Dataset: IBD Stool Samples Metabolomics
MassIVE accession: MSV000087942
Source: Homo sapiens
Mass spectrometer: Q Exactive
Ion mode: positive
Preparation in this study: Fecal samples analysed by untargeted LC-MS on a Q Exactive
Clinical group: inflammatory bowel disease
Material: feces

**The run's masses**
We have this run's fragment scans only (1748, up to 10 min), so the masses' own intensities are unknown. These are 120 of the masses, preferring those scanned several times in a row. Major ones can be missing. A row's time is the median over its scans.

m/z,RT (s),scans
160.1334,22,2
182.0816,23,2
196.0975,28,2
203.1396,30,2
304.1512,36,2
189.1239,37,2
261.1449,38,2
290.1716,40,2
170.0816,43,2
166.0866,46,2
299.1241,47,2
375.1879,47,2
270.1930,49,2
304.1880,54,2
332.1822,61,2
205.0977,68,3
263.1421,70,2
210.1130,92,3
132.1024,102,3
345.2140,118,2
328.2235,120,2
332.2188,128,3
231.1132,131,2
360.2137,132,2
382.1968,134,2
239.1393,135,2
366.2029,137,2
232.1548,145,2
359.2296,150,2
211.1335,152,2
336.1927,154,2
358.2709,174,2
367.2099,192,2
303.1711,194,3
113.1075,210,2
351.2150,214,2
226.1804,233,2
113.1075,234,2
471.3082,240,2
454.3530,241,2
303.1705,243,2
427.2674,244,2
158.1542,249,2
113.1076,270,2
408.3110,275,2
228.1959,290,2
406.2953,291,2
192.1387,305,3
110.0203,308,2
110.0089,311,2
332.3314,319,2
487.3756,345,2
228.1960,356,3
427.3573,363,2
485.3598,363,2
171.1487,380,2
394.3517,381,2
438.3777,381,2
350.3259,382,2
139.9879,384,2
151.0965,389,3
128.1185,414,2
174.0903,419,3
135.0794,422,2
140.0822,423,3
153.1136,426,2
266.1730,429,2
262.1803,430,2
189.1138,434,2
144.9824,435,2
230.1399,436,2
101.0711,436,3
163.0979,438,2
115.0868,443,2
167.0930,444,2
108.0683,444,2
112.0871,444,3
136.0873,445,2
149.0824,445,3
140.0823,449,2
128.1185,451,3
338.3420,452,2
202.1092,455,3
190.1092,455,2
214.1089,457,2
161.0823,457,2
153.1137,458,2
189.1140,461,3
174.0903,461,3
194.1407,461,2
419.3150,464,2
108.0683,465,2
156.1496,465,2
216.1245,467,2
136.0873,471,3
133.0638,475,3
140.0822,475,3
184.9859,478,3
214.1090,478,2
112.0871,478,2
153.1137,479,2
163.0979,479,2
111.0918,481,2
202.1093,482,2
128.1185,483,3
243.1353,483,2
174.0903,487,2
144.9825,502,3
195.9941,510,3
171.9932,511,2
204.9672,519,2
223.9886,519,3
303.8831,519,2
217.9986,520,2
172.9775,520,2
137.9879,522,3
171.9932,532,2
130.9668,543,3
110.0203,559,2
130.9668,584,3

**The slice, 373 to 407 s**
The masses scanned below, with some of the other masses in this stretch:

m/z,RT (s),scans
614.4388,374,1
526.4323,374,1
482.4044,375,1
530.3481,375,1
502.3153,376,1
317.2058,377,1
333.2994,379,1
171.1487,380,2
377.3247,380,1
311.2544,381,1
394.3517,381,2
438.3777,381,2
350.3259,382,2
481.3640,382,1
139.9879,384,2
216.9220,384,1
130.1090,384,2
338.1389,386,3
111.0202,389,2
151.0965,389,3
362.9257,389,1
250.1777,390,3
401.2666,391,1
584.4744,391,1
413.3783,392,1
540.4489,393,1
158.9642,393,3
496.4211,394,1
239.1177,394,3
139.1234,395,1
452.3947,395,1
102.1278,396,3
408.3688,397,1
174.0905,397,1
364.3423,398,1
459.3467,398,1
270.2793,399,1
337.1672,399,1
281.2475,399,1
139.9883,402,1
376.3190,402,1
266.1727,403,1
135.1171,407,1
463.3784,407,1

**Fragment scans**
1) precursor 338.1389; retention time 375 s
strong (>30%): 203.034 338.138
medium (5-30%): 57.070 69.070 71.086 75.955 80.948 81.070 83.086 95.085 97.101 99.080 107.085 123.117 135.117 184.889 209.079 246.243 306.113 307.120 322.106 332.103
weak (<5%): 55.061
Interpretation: Tentative composition C20H20NO4+. Estimated probability 0.61.
Peak formulas, by exact mass: 57.070 C4H9+ | 69.070 C5H9+ | 71.086 C5H11+ | 81.070 C6H9+ | 83.086 C6H11+ | 95.085 C7H11+ | 97.101 C7H13+ | 99.080 C6H11O+ | 107.085 C8H11+ | 135.117 C10H15+ | 203.034 C11H7O4+ (C9H13N lost) | 306.113 C19H16NO3+ (CH4O lost) | 307.120 C19H17NO3+• | 338.138 precursor

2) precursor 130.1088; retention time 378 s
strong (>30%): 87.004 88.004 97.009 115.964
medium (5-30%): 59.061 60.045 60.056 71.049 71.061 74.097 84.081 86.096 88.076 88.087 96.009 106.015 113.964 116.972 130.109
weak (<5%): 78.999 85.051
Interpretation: Tentative composition C4H12N5+. Much of the strong signal is not assigned to this ion.

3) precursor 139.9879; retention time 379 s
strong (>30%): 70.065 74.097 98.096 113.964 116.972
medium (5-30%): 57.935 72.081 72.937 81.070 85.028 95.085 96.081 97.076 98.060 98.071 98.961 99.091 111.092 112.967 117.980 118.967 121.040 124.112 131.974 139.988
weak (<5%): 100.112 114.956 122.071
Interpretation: Likely inorganic or metal-containing ion. A better scan would help confirm this. Estimated probability 0.78.

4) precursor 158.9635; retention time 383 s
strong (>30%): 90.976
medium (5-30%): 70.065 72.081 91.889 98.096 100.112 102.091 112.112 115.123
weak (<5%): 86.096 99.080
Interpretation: No confident match or formula.

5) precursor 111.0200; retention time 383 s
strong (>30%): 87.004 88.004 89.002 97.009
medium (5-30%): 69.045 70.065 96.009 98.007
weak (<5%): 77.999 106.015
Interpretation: Unknown.

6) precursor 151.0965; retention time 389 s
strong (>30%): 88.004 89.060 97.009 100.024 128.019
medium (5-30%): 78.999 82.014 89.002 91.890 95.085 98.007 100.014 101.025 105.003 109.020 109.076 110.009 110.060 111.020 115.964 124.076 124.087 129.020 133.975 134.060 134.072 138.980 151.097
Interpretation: Composition C6H15O4+; not identified further. Much of the strong signal is not assigned to this ion.

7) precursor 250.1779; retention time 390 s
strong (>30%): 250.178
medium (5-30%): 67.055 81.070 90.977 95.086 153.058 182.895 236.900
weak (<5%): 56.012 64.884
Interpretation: Composition C13H25NNaO2+; not identified further. Another ion of the same compound would help confirm this.

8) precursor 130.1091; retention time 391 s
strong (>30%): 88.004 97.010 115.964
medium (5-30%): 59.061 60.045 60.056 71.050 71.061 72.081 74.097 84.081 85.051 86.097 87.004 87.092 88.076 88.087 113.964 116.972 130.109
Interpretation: Tentative composition C4H12N5+. Much of the strong signal is not assigned to this ion.

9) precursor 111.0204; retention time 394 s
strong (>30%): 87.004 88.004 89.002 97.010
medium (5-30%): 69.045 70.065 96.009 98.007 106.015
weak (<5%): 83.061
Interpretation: No confident match or formula.

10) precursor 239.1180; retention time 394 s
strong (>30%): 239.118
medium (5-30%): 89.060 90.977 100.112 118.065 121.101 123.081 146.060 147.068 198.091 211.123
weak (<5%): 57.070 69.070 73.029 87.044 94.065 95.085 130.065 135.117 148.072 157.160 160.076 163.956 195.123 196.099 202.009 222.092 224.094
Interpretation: Tentative composition C15H15N2O+. This spectrum alone may not be enough to confirm it. Estimated probability 0.84.
Peak formulas, by exact mass: 57.070 C4H9+ (C11H6N2O lost) | 69.070 C5H9+ (C10H6N2O lost) | 94.065 C6H8N+ (C9H7NO lost) | 95.085 C7H11+ (C8H4N2O lost) | 118.065 C8H8N+ (C7H7NO lost) | 123.081 C8H11O+ (C7H4N2 lost) | 130.065 C9H8N+ (C6H7NO lost) | 146.060 C9H8NO+ (C6H7N lost) | 147.068 C9H9NO+• | 160.076 C10H10NO+ (C5H5N lost) | 198.091 C13H12NO+ (C2H3N lost) | 211.123 C14H15N2+ (CO lost) | 222.092 C15H12NO+ (NH3 lost) | 224.094 C14H12N2O+• | 239.118 precursor

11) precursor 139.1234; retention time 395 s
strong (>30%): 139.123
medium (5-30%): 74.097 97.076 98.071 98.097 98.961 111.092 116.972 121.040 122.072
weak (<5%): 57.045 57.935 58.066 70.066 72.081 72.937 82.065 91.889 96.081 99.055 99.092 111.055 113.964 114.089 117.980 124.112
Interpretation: Tentative composition C8H15N2+. A better scan would help confirm this. Estimated probability 0.85.
Peak formulas, by exact mass: 57.045 C2H5N2+ (C6H10 lost) | 58.066 C3H8N+ (C5H7N lost) | 70.066 C4H8N+ (C4H7N lost) | 72.081 C4H10N+ (C4H5N lost) | 74.097 C4H12N+ (C4H3N lost) | 82.065 C5H8N+ (C3H7N lost) | 96.081 C6H10N+ (C2H5N lost) | 97.076 C5H9N2+ (C3H6 lost) | 98.097 C6H12N+ (C2H3N lost) | 99.092 C5H11N2+ (C3H4 lost) | 111.092 C6H11N2+ (C2H4 lost) | 139.123 precursor

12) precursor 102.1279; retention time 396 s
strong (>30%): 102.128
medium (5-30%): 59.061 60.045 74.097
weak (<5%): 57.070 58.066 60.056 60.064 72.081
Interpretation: Composition C6H16N+; not identified further.

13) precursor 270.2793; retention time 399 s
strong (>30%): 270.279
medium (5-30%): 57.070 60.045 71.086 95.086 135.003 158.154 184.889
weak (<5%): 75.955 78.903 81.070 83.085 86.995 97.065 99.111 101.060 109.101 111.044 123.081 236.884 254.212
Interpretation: Tentative composition C17H36NO+. Estimated probability 0.74.
Peak formulas, by exact mass: 57.070 C4H9+ | 60.045 C2H6NO+ | 71.086 C5H11+ (C12H25NO lost) | 81.070 C6H9+ | 83.085 C6H11+ (C11H25NO lost) | 95.086 C7H11+ | 97.065 C6H9O+ | 109.101 C8H13+ | 158.154 C9H20NO+ (C8H16 lost) | 270.279 precursor

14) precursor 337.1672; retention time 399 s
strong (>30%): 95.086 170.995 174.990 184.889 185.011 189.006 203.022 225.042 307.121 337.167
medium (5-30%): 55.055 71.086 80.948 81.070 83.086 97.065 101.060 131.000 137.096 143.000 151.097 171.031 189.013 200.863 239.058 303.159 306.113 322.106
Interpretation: Fragments with one fitting formula: 137.096 C9H13O+, 101.060 C5H9O2+, 97.065 C6H9O+, 95.086 C7H11+, 83.086 C6H11+, 81.070 C6H9+, 71.086 C5H11+, 55.055 C4H7+.

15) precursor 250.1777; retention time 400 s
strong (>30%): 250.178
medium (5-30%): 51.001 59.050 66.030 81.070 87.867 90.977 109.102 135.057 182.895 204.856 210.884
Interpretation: Composition C13H25NNaO2+; not identified further. Another ion of the same compound would help confirm this.

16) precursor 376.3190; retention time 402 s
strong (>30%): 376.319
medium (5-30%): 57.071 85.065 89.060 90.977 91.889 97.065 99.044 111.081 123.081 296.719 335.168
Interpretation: Tentative composition C22H43NNaO2+. Another ion of the same compound would help confirm this. Estimated probability 0.87.
Peak formulas, by exact mass: 57.071 C4H9+ | 85.065 C5H9O+ | 97.065 C6H9O+ | 99.044 C5H7O2+ | 111.081 C7H11O+ | 123.081 C8H11O+ | 376.319 precursor

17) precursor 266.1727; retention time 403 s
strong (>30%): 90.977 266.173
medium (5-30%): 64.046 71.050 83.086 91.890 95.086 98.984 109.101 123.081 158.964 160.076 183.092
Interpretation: Composition C13H25NNaO3+; not identified further. Another ion of the same compound would help confirm this.

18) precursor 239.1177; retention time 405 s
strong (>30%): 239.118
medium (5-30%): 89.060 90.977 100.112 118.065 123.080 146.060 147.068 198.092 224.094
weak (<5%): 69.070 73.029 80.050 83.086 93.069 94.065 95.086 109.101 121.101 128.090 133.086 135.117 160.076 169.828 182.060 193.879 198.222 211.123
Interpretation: Tentative composition C15H15N2O+. This spectrum alone may not be enough to confirm it. Estimated probability 0.79.
Peak formulas, by exact mass: 69.070 C5H9+ (C10H6N2O lost) | 80.050 C5H6N+ (C10H9NO lost) | 93.069 C7H9+ (C8H6N2O lost) | 94.065 C6H8N+ (C9H7NO lost) | 95.086 C7H11+ (C8H4N2O lost) | 118.065 C8H8N+ (C7H7NO lost) | 123.080 C8H11O+ (C7H4N2 lost) | 146.060 C9H8NO+ (C6H7N lost) | 147.068 C9H9NO+• | 160.076 C10H10NO+ (C5H5N lost) | 182.060 C12H8NO+ (C3H7N lost) | 198.092 C13H12NO+ (C2H3N lost) | 211.123 C14H15N2+ (CO lost) | 224.094 C14H12N2O+• | 239.118 precursor

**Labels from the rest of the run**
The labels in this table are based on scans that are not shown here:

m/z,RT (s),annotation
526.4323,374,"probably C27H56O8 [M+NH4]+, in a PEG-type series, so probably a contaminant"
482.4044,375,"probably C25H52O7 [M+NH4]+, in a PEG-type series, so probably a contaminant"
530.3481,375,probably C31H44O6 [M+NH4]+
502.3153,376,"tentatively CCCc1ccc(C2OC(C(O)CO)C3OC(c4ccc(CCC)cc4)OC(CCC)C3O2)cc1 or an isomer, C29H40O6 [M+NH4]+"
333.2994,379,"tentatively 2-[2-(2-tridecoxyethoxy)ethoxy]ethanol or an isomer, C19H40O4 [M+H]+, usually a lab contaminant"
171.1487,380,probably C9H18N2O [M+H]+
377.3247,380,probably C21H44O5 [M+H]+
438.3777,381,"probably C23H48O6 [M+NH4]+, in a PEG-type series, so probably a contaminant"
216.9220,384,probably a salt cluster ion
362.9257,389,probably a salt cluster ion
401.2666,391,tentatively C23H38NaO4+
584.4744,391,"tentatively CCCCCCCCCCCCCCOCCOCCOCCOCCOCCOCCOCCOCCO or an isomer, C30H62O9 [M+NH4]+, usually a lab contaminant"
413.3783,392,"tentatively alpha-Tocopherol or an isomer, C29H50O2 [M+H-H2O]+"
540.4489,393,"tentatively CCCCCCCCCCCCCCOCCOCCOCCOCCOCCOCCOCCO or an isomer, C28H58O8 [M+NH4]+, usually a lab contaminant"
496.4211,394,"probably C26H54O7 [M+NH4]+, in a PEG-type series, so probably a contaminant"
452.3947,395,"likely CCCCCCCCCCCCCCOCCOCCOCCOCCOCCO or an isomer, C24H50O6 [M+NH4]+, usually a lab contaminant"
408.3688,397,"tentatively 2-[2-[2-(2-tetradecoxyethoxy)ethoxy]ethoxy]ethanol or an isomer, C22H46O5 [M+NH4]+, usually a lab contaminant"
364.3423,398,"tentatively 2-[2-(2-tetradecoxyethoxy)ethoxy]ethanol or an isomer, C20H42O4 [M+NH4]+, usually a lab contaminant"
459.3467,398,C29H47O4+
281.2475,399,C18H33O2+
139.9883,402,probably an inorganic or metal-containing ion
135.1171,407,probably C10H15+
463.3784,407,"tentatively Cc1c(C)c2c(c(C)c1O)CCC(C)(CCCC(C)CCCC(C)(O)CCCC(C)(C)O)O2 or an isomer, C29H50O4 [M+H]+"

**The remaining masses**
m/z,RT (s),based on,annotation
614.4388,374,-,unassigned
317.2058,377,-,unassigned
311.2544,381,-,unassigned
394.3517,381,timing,probably [M+NH4]+ of the molecule that gives 377.3247 (C21H44O5)
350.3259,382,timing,"probably [M+NH4]+ of the molecule that gives 333.2994 (tentatively 2-[2-(2-tridecoxyethoxy)ethoxy]ethanol or an isomer), usually a lab contaminant"
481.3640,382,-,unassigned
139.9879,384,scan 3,probably an inorganic or metal-containing ion
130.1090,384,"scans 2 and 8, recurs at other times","tentatively C4H12N5+ (the spectrum may be mixed) (perhaps background, or a peak's tail)"
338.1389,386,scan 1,tentatively C20H20NO4+
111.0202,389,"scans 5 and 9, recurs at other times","unassigned (perhaps background, or a peak's tail)"
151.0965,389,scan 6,probably C6H15O4+ (the spectrum may be mixed)
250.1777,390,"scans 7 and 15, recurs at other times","probably C13H25NNaO2+ (perhaps background, or a peak's tail)"
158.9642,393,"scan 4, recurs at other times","unassigned (perhaps background, or a peak's tail)"
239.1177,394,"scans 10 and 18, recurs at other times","tentatively C15H15N2O+ (perhaps background, or a peak's tail)"
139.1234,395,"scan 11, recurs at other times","tentatively C8H15N2+ (perhaps background, or a peak's tail)"
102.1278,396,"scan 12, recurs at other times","probably C6H16N+ (perhaps background, or a peak's tail)"
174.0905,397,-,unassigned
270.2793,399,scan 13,tentatively C17H36NO+
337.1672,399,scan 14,unassigned
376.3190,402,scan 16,tentatively C22H43NNaO2+
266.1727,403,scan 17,probably C13H25NNaO3+

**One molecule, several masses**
- At 379 s, 2 masses probably come from one molecule, tentatively 2-[2-(2-tridecoxyethoxy)ethoxy]ethanol or an isomer (C19H40O4), usually a lab contaminant: 333.2994 [M+H]+ and 350.3259 [M+NH4]+.
- At 380 s, 2 masses probably come from one molecule, C21H44O5: 377.3247 [M+H]+ and 394.3517 [M+NH4]+.